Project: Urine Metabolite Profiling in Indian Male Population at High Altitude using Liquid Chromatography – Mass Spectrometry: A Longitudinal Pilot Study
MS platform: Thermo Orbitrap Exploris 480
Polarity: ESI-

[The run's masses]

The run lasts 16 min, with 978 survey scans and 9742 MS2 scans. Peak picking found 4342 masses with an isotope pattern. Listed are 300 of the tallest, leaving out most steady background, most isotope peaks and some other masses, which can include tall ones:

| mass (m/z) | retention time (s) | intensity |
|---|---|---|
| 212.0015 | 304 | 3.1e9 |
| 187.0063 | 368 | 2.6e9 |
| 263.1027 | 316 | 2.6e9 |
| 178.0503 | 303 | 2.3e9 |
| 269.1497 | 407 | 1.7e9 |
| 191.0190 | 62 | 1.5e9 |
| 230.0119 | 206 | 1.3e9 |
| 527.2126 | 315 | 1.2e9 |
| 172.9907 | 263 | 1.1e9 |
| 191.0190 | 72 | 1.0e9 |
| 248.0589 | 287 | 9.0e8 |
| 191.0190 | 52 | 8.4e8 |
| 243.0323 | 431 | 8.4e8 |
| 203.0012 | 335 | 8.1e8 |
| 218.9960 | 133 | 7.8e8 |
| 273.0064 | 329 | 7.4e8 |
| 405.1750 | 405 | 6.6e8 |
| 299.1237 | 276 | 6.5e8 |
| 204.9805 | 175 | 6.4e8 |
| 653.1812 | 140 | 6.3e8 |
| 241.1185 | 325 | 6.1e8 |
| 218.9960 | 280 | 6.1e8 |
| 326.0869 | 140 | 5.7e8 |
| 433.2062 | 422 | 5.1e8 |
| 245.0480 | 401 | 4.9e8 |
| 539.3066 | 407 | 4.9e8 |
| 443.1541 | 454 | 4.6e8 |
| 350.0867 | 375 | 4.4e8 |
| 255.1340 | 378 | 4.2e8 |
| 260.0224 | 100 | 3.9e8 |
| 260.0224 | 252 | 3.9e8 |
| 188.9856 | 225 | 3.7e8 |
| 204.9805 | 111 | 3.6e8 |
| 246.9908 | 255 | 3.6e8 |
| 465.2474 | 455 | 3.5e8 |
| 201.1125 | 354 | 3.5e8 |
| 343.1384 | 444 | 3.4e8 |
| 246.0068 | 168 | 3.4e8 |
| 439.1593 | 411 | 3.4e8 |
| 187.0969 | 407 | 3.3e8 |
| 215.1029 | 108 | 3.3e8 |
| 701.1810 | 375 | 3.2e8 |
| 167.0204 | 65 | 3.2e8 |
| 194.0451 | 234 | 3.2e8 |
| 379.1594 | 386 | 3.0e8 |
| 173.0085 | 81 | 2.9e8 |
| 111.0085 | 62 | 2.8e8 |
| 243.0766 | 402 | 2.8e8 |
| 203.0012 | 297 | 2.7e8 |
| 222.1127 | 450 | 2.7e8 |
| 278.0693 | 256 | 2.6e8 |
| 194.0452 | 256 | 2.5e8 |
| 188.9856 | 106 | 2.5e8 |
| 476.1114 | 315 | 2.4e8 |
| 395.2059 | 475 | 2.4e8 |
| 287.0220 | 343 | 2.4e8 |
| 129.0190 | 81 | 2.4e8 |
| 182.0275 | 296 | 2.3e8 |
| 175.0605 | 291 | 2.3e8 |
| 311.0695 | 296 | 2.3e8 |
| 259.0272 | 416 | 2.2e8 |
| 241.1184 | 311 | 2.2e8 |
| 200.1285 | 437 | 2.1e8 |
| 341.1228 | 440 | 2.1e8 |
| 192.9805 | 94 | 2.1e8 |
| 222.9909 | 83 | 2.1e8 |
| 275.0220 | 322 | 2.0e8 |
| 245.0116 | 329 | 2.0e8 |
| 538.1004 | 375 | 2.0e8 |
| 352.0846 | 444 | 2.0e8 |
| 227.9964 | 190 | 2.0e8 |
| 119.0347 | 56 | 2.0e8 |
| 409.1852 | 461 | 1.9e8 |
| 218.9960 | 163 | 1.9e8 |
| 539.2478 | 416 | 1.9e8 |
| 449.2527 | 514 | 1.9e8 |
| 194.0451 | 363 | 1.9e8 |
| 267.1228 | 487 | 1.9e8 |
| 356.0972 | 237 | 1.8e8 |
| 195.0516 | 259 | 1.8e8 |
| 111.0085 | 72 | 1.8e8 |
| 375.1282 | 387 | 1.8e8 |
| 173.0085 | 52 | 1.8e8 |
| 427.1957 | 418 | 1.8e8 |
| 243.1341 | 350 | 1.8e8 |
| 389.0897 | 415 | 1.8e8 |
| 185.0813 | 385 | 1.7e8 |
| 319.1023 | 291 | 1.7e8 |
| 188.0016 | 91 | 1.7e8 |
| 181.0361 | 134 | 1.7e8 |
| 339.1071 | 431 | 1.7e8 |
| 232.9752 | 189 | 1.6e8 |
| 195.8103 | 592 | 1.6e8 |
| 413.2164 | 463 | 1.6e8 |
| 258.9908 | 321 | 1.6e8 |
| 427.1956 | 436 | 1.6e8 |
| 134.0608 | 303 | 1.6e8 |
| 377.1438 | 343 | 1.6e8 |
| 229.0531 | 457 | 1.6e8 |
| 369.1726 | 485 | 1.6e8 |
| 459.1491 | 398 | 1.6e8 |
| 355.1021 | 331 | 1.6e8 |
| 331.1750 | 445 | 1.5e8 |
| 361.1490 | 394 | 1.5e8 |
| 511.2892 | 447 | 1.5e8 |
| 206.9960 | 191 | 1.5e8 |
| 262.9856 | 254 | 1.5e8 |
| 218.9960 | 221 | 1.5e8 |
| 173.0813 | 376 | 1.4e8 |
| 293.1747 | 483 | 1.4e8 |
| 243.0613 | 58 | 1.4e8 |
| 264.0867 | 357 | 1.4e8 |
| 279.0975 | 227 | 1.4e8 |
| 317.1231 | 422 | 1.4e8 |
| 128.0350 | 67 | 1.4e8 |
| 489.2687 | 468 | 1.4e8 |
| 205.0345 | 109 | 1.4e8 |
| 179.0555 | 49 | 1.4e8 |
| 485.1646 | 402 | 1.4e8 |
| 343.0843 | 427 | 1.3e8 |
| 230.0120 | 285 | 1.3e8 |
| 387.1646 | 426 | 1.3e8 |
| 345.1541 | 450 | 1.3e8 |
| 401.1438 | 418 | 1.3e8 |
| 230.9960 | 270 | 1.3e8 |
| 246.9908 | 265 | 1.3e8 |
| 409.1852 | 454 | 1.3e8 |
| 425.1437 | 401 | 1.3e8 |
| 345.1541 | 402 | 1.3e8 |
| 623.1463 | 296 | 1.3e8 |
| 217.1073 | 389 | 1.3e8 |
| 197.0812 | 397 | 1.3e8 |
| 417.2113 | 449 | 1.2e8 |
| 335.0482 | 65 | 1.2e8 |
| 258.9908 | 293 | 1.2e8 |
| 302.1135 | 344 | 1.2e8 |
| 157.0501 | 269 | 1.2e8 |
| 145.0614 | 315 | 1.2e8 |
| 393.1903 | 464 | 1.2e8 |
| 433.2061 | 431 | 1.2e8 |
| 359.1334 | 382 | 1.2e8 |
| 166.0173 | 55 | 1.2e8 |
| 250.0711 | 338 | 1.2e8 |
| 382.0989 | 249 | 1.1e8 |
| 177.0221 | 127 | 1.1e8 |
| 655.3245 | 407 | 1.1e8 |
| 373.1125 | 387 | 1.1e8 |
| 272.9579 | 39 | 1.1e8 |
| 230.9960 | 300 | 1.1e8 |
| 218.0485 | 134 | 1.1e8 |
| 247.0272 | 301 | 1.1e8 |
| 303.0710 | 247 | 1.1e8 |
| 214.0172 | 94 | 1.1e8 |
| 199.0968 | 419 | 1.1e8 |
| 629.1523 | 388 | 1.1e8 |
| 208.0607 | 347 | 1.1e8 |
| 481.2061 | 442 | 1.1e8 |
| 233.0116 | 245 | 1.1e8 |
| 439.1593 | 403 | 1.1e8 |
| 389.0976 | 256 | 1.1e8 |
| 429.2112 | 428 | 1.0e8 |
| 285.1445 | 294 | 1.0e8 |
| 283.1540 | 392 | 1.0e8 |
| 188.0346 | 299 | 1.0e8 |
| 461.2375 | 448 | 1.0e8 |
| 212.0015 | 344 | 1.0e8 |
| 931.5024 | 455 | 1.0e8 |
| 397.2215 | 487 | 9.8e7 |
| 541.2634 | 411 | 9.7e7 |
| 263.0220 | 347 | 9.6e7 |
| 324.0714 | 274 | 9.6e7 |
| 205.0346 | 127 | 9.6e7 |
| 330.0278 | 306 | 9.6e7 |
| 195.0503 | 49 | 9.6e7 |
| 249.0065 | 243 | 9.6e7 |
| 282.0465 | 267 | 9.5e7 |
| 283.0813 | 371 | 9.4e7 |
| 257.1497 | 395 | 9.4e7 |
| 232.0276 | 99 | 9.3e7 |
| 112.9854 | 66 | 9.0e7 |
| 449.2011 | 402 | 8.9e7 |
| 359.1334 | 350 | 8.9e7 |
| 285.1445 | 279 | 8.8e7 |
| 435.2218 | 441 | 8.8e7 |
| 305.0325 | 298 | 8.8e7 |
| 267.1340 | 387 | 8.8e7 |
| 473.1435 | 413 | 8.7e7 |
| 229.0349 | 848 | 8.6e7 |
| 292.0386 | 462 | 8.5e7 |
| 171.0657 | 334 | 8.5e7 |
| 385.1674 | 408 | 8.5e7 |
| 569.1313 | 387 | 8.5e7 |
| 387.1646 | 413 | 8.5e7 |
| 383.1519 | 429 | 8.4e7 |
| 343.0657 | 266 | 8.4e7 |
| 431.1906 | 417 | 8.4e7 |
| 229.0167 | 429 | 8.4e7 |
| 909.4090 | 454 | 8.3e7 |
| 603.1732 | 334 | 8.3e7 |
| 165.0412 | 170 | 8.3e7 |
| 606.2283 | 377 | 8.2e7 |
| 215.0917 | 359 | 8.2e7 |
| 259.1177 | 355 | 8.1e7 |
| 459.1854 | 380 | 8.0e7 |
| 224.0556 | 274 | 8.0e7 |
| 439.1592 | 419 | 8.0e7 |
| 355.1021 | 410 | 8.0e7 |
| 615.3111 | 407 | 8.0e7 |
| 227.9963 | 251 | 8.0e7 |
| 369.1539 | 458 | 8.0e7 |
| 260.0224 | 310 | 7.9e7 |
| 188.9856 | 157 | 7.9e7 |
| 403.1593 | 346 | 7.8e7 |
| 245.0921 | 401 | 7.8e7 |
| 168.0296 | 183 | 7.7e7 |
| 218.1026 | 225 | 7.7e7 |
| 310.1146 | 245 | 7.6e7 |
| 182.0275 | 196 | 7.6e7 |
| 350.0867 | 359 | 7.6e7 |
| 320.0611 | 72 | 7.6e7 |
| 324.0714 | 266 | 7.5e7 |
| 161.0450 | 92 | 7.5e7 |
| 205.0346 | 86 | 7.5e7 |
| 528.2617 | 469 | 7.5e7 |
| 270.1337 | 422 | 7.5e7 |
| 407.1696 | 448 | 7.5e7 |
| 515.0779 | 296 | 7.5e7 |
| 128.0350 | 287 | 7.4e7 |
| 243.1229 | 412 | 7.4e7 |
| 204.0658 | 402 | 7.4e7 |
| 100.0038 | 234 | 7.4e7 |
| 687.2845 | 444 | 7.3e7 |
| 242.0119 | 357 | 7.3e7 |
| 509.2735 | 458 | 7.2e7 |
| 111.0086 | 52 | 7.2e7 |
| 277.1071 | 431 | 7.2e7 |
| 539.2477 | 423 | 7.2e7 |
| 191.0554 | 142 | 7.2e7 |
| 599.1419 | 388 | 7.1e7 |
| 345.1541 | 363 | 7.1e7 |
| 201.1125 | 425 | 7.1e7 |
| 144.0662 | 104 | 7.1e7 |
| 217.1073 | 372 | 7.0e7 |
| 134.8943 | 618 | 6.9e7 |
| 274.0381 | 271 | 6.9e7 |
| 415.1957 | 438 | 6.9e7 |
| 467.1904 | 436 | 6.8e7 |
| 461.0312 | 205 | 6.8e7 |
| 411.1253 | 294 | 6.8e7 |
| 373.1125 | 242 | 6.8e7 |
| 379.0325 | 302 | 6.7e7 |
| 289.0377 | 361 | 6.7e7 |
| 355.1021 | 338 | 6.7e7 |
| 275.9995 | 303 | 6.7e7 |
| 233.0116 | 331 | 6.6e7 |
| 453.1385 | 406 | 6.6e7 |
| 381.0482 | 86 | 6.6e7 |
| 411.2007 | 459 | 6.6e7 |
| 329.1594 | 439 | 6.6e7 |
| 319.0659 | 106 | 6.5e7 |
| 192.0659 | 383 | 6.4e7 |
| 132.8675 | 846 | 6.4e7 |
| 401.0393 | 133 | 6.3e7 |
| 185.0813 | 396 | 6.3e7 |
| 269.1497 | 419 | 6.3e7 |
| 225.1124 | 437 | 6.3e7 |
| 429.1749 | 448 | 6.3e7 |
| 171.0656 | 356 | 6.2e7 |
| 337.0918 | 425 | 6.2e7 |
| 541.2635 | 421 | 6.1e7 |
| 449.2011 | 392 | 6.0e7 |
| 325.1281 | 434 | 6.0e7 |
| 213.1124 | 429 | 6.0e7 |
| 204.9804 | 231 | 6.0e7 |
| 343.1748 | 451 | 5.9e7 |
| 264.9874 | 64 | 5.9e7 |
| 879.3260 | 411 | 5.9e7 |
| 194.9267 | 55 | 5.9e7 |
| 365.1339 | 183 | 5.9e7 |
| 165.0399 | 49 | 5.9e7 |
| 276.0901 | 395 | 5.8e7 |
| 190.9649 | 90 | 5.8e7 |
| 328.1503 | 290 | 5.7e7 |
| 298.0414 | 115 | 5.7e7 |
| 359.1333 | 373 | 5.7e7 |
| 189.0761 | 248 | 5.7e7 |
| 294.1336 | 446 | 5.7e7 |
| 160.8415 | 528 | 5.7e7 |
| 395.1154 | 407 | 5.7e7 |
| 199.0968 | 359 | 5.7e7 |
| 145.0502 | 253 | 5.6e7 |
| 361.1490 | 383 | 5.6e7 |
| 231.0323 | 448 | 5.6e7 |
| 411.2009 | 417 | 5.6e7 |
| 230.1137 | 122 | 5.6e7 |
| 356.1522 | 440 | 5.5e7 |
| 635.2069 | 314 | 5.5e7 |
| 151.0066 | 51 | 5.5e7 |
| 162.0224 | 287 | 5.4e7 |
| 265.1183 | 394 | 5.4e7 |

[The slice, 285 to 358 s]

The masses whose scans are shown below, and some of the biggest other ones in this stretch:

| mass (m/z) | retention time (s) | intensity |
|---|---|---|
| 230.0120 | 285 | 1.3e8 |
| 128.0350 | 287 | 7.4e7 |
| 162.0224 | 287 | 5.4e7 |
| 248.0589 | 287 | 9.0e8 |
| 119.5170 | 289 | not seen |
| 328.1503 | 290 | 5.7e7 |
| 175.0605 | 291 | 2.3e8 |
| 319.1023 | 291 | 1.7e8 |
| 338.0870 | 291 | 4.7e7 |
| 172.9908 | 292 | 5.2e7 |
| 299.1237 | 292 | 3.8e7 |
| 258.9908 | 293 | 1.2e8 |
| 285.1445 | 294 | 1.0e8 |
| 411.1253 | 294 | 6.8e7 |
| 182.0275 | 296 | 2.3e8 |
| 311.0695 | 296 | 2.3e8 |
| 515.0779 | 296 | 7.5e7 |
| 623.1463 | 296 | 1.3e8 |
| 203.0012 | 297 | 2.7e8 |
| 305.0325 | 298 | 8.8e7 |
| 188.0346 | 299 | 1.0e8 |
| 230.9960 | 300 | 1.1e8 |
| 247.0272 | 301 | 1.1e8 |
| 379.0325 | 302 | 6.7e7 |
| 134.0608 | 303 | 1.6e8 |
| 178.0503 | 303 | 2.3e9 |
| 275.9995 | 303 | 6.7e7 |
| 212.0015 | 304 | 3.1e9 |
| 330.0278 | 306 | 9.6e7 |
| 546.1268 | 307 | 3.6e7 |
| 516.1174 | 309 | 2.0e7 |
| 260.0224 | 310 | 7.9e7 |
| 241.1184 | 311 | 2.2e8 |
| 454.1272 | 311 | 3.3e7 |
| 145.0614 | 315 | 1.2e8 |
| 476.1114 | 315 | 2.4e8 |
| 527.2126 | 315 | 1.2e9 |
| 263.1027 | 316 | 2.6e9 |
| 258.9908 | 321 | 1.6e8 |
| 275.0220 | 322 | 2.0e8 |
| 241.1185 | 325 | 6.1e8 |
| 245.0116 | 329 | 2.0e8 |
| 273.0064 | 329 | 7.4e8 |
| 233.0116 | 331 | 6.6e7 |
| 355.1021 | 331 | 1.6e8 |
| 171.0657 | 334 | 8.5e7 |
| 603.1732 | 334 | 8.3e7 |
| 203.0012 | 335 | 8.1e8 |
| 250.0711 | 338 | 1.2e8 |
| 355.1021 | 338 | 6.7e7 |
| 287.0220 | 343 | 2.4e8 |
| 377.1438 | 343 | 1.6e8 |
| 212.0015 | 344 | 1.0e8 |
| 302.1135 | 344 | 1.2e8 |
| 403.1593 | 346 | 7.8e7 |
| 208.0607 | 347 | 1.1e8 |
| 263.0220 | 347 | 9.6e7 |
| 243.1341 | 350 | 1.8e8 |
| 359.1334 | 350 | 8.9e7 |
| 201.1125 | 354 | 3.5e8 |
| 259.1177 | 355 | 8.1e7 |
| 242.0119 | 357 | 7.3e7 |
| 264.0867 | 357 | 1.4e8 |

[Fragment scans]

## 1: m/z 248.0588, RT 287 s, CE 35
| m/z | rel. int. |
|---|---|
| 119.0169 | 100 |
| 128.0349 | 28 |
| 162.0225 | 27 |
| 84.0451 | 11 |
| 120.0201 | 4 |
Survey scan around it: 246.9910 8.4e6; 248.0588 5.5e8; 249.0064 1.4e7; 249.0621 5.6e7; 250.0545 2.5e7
Composition C9H14NO5S-; not identified further. Likely class: Carboxylic acids and derivatives.
Assigned peaks: 84.0451 C4H6NO-; 119.0169 C4H7O2S-; 128.0349 C5H6NO3-; 162.0225 C5H8NO3S- loss of C4H6O2

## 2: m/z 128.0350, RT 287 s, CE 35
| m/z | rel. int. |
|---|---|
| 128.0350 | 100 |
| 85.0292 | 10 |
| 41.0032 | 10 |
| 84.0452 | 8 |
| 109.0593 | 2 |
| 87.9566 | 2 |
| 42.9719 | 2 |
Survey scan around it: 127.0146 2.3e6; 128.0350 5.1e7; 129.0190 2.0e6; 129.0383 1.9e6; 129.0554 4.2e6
Comes out with scan 1, which has this ion among its fragments, so it may be a piece broken off in the ion source. From this scan alone: Composition C5H6NO3-; not identified further.
Assigned peaks: 41.0032 C2HO- loss of C3H5NO2; 84.0452 C4H6NO- loss of CO2; 85.0292 C4H5O2- loss of HNCO; 128.0350 C5H6NO3- precursor

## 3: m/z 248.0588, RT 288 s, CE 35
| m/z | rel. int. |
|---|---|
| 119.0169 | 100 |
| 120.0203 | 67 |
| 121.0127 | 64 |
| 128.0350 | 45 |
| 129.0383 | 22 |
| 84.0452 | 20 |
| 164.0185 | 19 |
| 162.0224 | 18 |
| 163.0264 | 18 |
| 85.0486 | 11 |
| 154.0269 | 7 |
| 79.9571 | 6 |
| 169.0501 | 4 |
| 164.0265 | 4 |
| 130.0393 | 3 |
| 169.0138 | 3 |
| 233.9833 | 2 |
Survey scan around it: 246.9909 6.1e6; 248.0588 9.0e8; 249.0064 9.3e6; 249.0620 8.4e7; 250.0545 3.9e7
C9H14NO5S-; most likely C9H15NO5S as [M-H]-. No structure assigned. Likely class: Carboxylic acids and derivatives.
Ranked candidates for C9H15NO5S [M-H]-: 0.10 CC(=O)NC(CSCC(C)C(=O)O)C(=O)O; 0.05 CC(=O)NC(CSCCCC(=O)O)C(=O)O (in silico); 0.85 other
Assigned peaks: 84.0452 C4H6NO-; 119.0169 C4H7O2S-; 120.0203 C7H4O2-•; 128.0350 C5H6NO3-; 129.0383 C6H9OS-; 162.0224 C5H8NO3S- loss of C4H6O2; 163.0264 C8H5NO3-•; 169.0501 C8H9O4- loss of CH5NOS

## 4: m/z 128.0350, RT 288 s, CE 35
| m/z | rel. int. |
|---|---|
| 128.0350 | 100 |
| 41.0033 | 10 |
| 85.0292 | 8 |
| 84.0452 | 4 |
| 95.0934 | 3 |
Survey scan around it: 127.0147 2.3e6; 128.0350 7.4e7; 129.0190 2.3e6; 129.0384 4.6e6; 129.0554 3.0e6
Appears at about the same time as scan 3, which has this ion among its fragments, so it may be a piece broken off in the ion source. Without that clue: Composition C5H6NO3-; not identified further.
Assigned peaks: 41.0033 C2HO- loss of C3H5NO2; 84.0452 C4H6NO- loss of CO2; 85.0292 C4H5O2- loss of HNCO; 128.0350 C5H6NO3- precursor

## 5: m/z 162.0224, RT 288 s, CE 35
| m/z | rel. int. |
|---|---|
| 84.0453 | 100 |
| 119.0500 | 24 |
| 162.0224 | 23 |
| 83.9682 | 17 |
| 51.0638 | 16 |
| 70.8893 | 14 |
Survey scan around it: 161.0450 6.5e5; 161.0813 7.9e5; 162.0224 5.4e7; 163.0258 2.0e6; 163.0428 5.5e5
Elutes with scan 3, whose fragments include this mass, so it may be a piece formed before the scan. Going by this scan only: C5H8NO3S-; most likely C5H9NO3S as [M-H]-. No structure assigned. Likely class: Carboxylic acids and derivatives.
Assigned peaks: 83.9682 C3OS-•; 84.0453 C4H6NO- loss of CH2O2S; 162.0224 C5H8NO3S- precursor

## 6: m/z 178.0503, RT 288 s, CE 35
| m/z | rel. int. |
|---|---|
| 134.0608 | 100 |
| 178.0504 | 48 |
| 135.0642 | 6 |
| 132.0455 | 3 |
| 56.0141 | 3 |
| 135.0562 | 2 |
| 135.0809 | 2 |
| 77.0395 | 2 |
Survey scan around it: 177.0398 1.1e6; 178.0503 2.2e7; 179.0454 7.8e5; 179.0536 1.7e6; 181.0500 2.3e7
Composition C9H8NO3-; not identified further.
Assigned peaks: 134.0608 C8H8NO- loss of CO2; 178.0504 C9H8NO3- precursor

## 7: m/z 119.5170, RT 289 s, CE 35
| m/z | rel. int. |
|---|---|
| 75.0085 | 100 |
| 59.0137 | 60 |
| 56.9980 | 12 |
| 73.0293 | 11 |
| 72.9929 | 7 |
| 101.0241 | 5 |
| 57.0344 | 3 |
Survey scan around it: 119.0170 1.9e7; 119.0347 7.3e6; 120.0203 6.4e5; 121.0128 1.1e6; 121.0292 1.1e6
Formula: undetermined. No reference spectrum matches.

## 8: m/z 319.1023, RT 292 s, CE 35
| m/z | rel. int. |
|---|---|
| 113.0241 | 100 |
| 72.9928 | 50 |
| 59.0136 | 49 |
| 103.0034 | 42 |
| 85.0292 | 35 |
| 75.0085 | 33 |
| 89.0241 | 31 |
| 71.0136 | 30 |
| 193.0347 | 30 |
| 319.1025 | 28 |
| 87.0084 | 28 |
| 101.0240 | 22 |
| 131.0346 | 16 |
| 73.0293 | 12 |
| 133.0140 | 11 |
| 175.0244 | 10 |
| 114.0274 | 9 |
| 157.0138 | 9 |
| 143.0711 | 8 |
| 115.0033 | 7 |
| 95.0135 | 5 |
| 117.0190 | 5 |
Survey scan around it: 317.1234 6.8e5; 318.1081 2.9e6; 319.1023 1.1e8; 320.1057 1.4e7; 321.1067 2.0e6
C13H19O9-; most likely C13H20O9 as [M-H]-. No structure assigned.
Assigned peaks: 59.0136 C2H3O2-; 71.0136 C3H3O2-; 72.9928 C2HO3-; 73.0293 C3H5O2-; 75.0085 C2H3O3-; 85.0292 C4H5O2-; 87.0084 C3H3O3-; 89.0241 C3H5O3-; 95.0135 C5H3O2-; 101.0240 C4H5O3-; 103.0034 C3H3O4-; 113.0241 C5H5O3-; 115.0033 C4H3O4-; 117.0190 C4H5O4-; 131.0346 C5H7O4-; 133.0140 C4H5O5-; 143.0711 C7H11O3-; 157.0138 C6H5O5-; 175.0244 C6H7O6-; 193.0347 C6H9O7-; 319.1025 C13H19O9- precursor

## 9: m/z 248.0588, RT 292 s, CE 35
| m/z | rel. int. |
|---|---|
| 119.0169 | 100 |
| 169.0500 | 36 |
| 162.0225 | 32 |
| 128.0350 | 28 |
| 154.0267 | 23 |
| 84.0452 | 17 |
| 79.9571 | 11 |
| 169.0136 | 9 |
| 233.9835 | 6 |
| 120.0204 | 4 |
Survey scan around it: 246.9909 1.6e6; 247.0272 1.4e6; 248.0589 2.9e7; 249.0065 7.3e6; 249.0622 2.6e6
C9H14NO5S-; most likely C9H15NO5S as [M-H]-. No structure assigned. Likely class: Carboxylic acids and derivatives.
Ranked candidates for C9H15NO5S [M-H]-: 0.23 CC(=O)NC(CSCC(C)C(=O)O)C(=O)O; 0.07 3-[(2R)-2-acetamido-2-carboxyethyl]sulfanylbutanoic acid, CC(=O)NC(CSC(C)CC(=O)O)C(=O)O; 0.06 CC(=O)NC(CSCCCC(=O)O)C(=O)O (in silico); 0.64 other
Assigned peaks: 84.0452 C4H6NO-; 119.0169 C4H7O2S-; 128.0350 C5H6NO3-; 154.0267 C7H6O4-•; 162.0225 C5H8NO3S- loss of C4H6O2; 169.0136 C7H5O5-; 169.0500 C8H9O4- loss of CH5NOS

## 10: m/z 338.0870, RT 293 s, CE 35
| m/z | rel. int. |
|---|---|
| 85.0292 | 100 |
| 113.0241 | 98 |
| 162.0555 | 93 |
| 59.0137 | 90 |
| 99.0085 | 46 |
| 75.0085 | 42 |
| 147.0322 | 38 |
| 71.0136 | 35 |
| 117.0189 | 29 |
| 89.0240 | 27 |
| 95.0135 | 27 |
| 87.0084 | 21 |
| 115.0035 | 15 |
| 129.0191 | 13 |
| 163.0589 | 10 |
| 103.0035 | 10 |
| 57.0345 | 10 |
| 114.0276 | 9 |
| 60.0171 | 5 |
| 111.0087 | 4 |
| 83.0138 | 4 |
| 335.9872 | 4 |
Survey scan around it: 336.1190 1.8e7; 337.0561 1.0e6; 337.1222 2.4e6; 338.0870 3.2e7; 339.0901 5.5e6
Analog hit: Acetaminophen glucuronide | CC(O)=Nc1ccc(OC2OC(C(=O)O)C(O)C(O)C2O)cc1 | [M-H]- | delta +12.0000 | +C. 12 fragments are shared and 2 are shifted. That gives C15H17NO8 ([M-H]-). The formula is firmer than the structure.
Assigned peaks: 57.0345 C3H5O-; 59.0137 C2H3O2-; 71.0136 C3H3O2-; 75.0085 C2H3O3-; 83.0138 C4H3O2-; 85.0292 C4H5O2-; 87.0084 C3H3O3-; 89.0240 C3H5O3-; 95.0135 C5H3O2-; 99.0085 C4H3O3-; 103.0035 C3H3O4-; 111.0087 C5H3O3-; 113.0241 C5H5O3-; 115.0035 C4H3O4-; 117.0189 C4H5O4-; 129.0191 C5H5O4-; 162.0555 C9H8NO2-

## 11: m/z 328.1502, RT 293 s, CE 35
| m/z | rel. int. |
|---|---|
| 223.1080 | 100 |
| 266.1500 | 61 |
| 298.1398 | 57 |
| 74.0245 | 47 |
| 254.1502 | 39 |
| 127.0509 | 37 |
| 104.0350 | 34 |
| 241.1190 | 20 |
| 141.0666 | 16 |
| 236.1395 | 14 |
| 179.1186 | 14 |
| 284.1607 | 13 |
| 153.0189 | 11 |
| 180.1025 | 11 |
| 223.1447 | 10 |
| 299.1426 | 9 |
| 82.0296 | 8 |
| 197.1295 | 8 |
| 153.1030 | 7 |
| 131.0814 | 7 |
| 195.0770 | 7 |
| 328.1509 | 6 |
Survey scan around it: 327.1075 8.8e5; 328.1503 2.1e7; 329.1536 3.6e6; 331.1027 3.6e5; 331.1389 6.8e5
C14H22N3O6-; most likely C14H23N3O6 as [M-H]-. No structure assigned.
Assigned peaks: 74.0245 C2H4NO2-; 82.0296 C4H4NO-; 104.0350 C3H6NO3-; 127.0509 C5H7N2O2-; 131.0814 C5H11N2O2-; 141.0666 C6H9N2O2-; 153.0189 C7H5O4-; 153.1030 C8H13N2O-; 179.1186 C10H15N2O-; 180.1025 C10H14NO2-; 195.0770 C9H11N2O3-; 197.1295 C10H17N2O2-; 223.1080 C11H15N2O3-; 223.1447 C12H19N2O2-; 236.1395 C12H18N3O2- loss of C2H4O4; 241.1190 C11H17N2O4- loss of C3H5NO2; 254.1502 C12H20N3O3- loss of C2H2O3; 266.1500 C13H20N3O3- loss of CH2O3; 284.1607 C13H22N3O4- loss of CO2; 298.1398 C13H20N3O5- loss of CH2O; 328.1509 C14H22N3O6- precursor

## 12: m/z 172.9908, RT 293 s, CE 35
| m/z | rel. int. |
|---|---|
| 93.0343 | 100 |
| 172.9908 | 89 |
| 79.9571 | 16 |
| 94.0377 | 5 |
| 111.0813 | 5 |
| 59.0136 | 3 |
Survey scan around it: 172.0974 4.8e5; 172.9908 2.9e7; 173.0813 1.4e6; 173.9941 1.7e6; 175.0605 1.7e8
Best structure, with high confidence: Phenylsulfate, O=S(=O)(O)Oc1ccccc1 (C6H6O4S, [M-H]-).
Ranked candidates for C6H6O4S [M-H]-: 0.94 Phenylsulfate, O=S(=O)(O)Oc1ccccc1; 0.06 other
Assigned peaks: 93.0343 C6H5O- loss of SO3; 172.9908 C6H5O4S- precursor

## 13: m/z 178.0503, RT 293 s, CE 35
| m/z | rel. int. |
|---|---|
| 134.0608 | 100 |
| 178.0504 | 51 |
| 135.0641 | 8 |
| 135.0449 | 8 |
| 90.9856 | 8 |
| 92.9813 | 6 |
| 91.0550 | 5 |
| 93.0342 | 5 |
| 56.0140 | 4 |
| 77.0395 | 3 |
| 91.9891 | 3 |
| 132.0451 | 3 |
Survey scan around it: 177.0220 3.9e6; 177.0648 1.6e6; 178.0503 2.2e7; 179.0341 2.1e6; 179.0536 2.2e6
Composition C9H8NO3-; not identified further.
Assigned peaks: 56.0140 C2H2NO-; 91.0550 C7H7- loss of C2HNO3; 93.0342 C6H5O- loss of C3H3NO2; 134.0608 C8H8NO- loss of CO2; 135.0449 C8H7O2- loss of HNCO; 178.0504 C9H8NO3- precursor

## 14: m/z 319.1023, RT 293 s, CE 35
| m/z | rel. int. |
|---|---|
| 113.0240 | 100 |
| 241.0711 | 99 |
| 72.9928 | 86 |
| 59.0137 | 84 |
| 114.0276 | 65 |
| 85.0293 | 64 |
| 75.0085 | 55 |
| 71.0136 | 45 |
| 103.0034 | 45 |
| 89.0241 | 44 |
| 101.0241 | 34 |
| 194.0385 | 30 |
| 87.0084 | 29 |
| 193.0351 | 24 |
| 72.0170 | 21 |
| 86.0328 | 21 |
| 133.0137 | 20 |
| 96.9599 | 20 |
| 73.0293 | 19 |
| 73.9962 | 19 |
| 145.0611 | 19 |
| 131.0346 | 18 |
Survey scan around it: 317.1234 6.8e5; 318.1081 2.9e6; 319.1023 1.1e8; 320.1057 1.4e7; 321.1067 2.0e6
C13H19O9-; most likely C13H20O9 as [M-H]-. No structure assigned.
Assigned peaks: 59.0137 C2H3O2-; 71.0136 C3H3O2-; 72.9928 C2HO3-; 73.0293 C3H5O2-; 75.0085 C2H3O3-; 85.0293 C4H5O2-; 87.0084 C3H3O3-; 89.0241 C3H5O3-; 101.0241 C4H5O3-; 103.0034 C3H3O4-; 113.0240 C5H5O3-; 131.0346 C5H7O4-; 133.0137 C4H5O5-; 193.0351 C6H9O7-; 241.0711 C11H13O6- loss of C2H6O3

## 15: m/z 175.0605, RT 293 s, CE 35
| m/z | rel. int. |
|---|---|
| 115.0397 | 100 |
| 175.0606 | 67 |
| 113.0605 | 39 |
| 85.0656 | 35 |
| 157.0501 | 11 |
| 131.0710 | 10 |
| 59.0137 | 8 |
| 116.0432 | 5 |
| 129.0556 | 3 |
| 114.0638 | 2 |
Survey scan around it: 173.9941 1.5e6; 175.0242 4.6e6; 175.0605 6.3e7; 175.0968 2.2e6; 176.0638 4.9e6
2-Isopropylmalic acid, C7H12O5, [M-H]-, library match (level 2). SMILES CC(C)C(O)(CC(=O)O)C(=O)O.
Assigned peaks: 59.0137 C2H3O2- acetate or sugar cross-ring ion; 85.0656 C5H9O- loss of C2H2O4; 113.0605 C6H9O2- loss of CH2O3; 115.0397 C5H7O3- loss of C2H4O2; 129.0556 C6H9O3- loss of CH2O2; 131.0710 C6H11O3- loss of CO2; 157.0501 C7H9O4- loss of H2O; 175.0606 C7H11O5- precursor

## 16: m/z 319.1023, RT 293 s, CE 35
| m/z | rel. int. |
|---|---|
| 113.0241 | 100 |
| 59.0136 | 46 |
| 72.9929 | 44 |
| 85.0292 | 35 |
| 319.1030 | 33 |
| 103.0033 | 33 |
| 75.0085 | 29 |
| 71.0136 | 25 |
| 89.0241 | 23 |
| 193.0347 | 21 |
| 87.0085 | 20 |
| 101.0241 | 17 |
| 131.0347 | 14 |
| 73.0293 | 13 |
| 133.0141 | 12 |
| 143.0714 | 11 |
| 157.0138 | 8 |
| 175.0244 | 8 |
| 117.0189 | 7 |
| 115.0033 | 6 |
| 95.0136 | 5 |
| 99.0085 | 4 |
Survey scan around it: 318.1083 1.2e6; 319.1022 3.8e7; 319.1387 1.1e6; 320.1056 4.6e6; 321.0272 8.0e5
C13H19O9-; most likely C13H20O9 as [M-H]-. No structure assigned.
Assigned peaks: 59.0136 C2H3O2-; 71.0136 C3H3O2-; 72.9929 C2HO3-; 73.0293 C3H5O2-; 75.0085 C2H3O3-; 85.0292 C4H5O2-; 87.0085 C3H3O3-; 89.0241 C3H5O3-; 95.0136 C5H3O2-; 101.0241 C4H5O3-; 103.0033 C3H3O4-; 113.0241 C5H5O3-; 115.0033 C4H3O4-; 117.0189 C4H5O4-; 131.0347 C5H7O4-; 133.0141 C4H5O5-; 143.0714 C7H11O3-; 157.0138 C6H5O5-; 175.0244 C6H7O6-; 193.0347 C6H9O7-; 319.1030 C13H19O9- precursor

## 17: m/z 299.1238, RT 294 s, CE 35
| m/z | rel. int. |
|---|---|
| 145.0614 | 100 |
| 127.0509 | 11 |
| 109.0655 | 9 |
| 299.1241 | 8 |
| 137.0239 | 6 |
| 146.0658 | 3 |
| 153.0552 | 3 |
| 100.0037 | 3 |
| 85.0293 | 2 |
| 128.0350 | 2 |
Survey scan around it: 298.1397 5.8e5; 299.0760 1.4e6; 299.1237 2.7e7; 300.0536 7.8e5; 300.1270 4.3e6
C13H19N2O6-; most likely C13H20N2O6 as [M-H]-. No structure assigned. Likely class: Carboxylic acids and derivatives.
Assigned peaks: 109.0655 C7H9O-; 127.0509 C5H7N2O2-; 137.0239 C7H5O3-; 145.0614 C5H9N2O3-; 299.1241 C13H19N2O6- precursor

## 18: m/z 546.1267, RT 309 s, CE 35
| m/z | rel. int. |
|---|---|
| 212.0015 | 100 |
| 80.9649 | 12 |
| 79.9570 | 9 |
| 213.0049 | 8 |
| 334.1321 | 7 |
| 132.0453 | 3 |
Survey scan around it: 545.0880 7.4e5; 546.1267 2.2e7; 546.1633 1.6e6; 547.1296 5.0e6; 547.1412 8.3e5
Candidate ion formulas, none certain: C32H21FN3O3S- 0.42. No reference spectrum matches.

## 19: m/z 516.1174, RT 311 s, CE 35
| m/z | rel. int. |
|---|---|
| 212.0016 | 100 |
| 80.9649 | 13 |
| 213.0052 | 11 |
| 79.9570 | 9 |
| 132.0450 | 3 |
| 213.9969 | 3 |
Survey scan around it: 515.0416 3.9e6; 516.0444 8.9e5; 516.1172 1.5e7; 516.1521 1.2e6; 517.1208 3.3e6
Candidate ion formulas, none certain: C18H27FNO13S- 0.61; C28H20F2N3O3S- 0.32. Assuming C18H27FNO13S-: fragment formulas: 212.0016 C8H6NO4S-, 80.9649 HO3S-. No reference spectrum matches.

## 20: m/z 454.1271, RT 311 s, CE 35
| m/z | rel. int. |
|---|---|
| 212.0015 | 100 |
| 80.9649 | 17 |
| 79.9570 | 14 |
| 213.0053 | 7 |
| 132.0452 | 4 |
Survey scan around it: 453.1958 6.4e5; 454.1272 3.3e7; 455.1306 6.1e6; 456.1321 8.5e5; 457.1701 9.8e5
Best ion formula, uncertain: C19H24N3O8S-.
Assigned peaks: 80.9649 HO3S-; 132.0452 C8H6NO-; 212.0015 C8H6NO4S-

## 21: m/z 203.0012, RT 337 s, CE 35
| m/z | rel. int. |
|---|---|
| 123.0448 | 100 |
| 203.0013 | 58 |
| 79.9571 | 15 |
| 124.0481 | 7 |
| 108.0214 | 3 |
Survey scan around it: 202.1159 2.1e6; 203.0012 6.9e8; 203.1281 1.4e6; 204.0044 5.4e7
Composition C7H7O5S-; not identified further. Likely class: Organic sulfuric acids and derivatives.
Assigned peaks: 123.0448 C7H7O2- loss of SO3; 203.0013 C7H7O5S- precursor

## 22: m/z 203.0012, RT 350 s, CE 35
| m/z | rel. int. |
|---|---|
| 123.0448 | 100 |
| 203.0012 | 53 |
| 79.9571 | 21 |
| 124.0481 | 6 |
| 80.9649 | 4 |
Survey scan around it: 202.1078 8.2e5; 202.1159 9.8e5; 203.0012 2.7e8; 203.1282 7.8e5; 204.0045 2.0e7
C7H7O5S-; most likely C7H8O5S as [M-H]-. No structure assigned. Likely class: Organic sulfuric acids and derivatives.
Ranked candidates for C7H8O5S [M-H]-: 0.26 2-Methoxyphenol sulfate, COc1ccccc1OS(=O)(=O)O; 0.07 3-Methoxyphenol sulfate, COc1cccc(OS(=O)(=O)O)c1; 0.67 other
Assigned peaks: 123.0448 C7H7O2- loss of SO3; 203.0012 C7H7O5S- precursor

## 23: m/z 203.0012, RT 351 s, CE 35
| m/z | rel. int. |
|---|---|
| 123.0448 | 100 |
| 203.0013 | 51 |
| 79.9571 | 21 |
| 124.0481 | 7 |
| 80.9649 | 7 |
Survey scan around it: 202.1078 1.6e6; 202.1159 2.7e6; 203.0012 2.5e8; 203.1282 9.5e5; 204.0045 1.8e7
C7H7O5S-; most likely C7H8O5S as [M-H]-. No structure assigned. Likely class: Organic sulfuric acids and derivatives.
Ranked candidates for C7H8O5S [M-H]-: 0.26 2-Methoxyphenol sulfate, COc1ccccc1OS(=O)(=O)O; 0.07 3-Methoxyphenol sulfate, COc1cccc(OS(=O)(=O)O)c1; 0.67 other
Assigned peaks: 80.9649 HO3S-; 123.0448 C7H7O2- loss of SO3; 203.0013 C7H7O5S- precursor

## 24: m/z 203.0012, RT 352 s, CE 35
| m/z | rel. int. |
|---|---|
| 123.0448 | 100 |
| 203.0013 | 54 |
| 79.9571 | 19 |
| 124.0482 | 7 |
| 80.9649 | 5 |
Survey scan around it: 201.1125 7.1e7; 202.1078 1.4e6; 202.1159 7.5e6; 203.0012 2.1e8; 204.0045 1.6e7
C7H7O5S-; most likely C7H8O5S as [M-H]-. No structure assigned. Likely class: Organic sulfuric acids and derivatives.
Ranked candidates for C7H8O5S [M-H]-: 0.26 2-Methoxyphenol sulfate, COc1ccccc1OS(=O)(=O)O; 0.07 3-Methoxyphenol sulfate, COc1cccc(OS(=O)(=O)O)c1; 0.67 other
Assigned peaks: 80.9649 HO3S-; 123.0448 C7H7O2- loss of SO3; 203.0013 C7H7O5S- precursor

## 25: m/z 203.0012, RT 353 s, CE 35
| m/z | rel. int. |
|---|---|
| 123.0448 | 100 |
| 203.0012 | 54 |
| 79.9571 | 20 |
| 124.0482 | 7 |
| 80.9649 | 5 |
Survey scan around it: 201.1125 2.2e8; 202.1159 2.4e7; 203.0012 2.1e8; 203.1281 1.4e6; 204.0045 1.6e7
C7H7O5S-; most likely C7H8O5S as [M-H]-. No structure assigned. Likely class: Organic sulfuric acids and derivatives.
Ranked candidates for C7H8O5S [M-H]-: 0.26 2-Methoxyphenol sulfate, COc1ccccc1OS(=O)(=O)O; 0.07 3-Methoxyphenol sulfate, COc1cccc(OS(=O)(=O)O)c1; 0.67 other
Assigned peaks: 80.9649 HO3S-; 123.0448 C7H7O2- loss of SO3; 203.0012 C7H7O5S- precursor

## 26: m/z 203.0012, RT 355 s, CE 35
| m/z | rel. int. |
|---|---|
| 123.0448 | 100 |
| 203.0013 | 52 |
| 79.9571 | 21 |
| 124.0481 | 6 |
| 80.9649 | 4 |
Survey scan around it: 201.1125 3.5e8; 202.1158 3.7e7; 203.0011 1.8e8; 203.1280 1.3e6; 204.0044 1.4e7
C7H7O5S-; most likely C7H8O5S as [M-H]-. No structure assigned. Likely class: Organic sulfuric acids and derivatives.
Ranked candidates for C7H8O5S [M-H]-: 0.26 2-Methoxyphenol sulfate, COc1ccccc1OS(=O)(=O)O; 0.07 3-Methoxyphenol sulfate, COc1cccc(OS(=O)(=O)O)c1; 0.67 other
Assigned peaks: 123.0448 C7H7O2- loss of SO3; 203.0013 C7H7O5S- precursor

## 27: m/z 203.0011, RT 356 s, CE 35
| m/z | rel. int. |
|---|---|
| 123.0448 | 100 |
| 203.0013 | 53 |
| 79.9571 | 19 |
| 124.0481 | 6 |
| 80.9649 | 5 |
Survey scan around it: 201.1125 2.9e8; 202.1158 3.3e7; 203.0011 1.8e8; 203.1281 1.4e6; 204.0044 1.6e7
C7H7O5S-; most likely C7H8O5S as [M-H]-. No structure assigned. Likely class: Organic sulfuric acids and derivatives.
Ranked candidates for C7H8O5S [M-H]-: 0.26 2-Methoxyphenol sulfate, COc1ccccc1OS(=O)(=O)O; 0.07 3-Methoxyphenol sulfate, COc1cccc(OS(=O)(=O)O)c1; 0.67 other
Assigned peaks: 80.9649 HO3S-; 123.0448 C7H7O2- loss of SO3; 203.0013 C7H7O5S- precursor

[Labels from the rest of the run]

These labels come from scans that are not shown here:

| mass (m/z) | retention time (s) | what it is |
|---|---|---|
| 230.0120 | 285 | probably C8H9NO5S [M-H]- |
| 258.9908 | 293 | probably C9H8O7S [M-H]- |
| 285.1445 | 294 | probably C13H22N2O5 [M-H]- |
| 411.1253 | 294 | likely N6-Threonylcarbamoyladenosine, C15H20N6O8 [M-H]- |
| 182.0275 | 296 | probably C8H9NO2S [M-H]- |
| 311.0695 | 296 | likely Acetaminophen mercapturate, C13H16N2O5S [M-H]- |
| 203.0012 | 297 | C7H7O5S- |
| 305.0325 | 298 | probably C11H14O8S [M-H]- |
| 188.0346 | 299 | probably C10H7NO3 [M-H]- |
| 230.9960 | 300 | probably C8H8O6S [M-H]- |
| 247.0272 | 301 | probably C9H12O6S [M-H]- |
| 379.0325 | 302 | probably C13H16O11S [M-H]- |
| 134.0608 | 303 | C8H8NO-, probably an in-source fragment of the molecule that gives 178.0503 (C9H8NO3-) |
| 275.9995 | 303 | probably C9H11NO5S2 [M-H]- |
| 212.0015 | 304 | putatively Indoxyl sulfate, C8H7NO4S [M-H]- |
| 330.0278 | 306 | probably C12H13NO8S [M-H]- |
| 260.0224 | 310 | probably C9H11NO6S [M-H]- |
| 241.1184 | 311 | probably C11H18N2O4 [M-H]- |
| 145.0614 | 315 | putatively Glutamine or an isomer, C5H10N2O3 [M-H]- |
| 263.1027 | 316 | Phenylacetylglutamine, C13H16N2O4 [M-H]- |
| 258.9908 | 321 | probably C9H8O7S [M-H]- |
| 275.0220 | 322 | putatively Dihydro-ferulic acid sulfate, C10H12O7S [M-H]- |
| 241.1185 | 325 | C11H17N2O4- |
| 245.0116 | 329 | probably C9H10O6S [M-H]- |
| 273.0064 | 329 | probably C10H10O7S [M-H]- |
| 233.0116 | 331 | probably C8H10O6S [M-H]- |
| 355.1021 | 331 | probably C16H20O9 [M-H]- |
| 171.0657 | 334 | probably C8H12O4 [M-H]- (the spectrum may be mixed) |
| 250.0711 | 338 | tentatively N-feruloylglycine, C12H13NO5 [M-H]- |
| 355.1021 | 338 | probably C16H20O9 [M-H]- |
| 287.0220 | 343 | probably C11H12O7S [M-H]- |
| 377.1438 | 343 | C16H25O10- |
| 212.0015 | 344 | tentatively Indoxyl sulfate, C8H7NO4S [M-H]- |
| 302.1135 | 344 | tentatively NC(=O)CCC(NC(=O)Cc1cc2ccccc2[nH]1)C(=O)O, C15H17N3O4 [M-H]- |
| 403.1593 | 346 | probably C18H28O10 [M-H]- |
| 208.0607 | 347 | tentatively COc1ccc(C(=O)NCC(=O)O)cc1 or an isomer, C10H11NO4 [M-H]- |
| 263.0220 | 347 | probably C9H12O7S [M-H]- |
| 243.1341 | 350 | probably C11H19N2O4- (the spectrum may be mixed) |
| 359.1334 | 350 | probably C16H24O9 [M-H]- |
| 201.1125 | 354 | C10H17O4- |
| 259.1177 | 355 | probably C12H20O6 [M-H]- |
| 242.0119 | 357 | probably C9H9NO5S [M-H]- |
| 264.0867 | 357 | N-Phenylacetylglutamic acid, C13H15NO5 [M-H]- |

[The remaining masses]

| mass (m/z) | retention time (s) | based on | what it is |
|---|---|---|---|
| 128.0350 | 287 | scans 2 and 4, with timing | C5H6NO3-, probably an in-source fragment of the molecule that gives 248.0589 (C9H15NO5S) |
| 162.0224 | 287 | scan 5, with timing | C5H8NO3S-, probably an in-source fragment of the molecule that gives 248.0589 (C9H15NO5S) |
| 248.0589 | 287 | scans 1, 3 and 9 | probably C9H15NO5S [M-H]- |
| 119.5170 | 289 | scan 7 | no label |
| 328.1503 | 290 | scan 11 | probably C14H23N3O6 [M-H]- |
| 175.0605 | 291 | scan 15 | putatively 2-Isopropylmalic acid, C7H12O5 [M-H]- |
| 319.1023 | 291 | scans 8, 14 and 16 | probably C13H20O9 [M-H]- |
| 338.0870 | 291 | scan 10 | probably C15H17NO8 [M-H]- |
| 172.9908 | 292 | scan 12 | Phenylsulfate, C6H6O4S [M-H]- |
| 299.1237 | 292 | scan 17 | probably C13H20N2O6 [M-H]- |
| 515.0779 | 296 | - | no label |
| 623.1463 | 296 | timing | probably [2M-H]- of the molecule that gives 311.0695 (likely Acetaminophen mercapturate) |
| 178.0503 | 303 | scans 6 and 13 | C9H8NO3- |
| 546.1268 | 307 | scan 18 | no label |
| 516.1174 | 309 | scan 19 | no label |
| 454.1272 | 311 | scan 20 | tentatively C19H24N3O8S- |
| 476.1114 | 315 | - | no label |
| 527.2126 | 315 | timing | probably [2M-H]- of the molecule that gives 263.1027 (Phenylacetylglutamine) |
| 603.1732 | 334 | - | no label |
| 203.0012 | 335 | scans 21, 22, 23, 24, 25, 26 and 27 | probably C7H8O5S [M-H]- |

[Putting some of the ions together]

- At 287 s, 3 masses probably come from one molecule, C9H15NO5S: 248.0589 [M-H]-, 128.0350 fragment and 162.0224 fragment.
- At 296 s, 2 masses probably come from one molecule, likely Acetaminophen mercapturate (C13H16N2O5S): 311.0695 [M-H]- and 623.1463 [2M-H]-.
- At 316 s, 2 masses probably come from one molecule, Phenylacetylglutamine (C13H16N2O4): 263.1027 [M-H]- and 527.2126 [2M-H]-.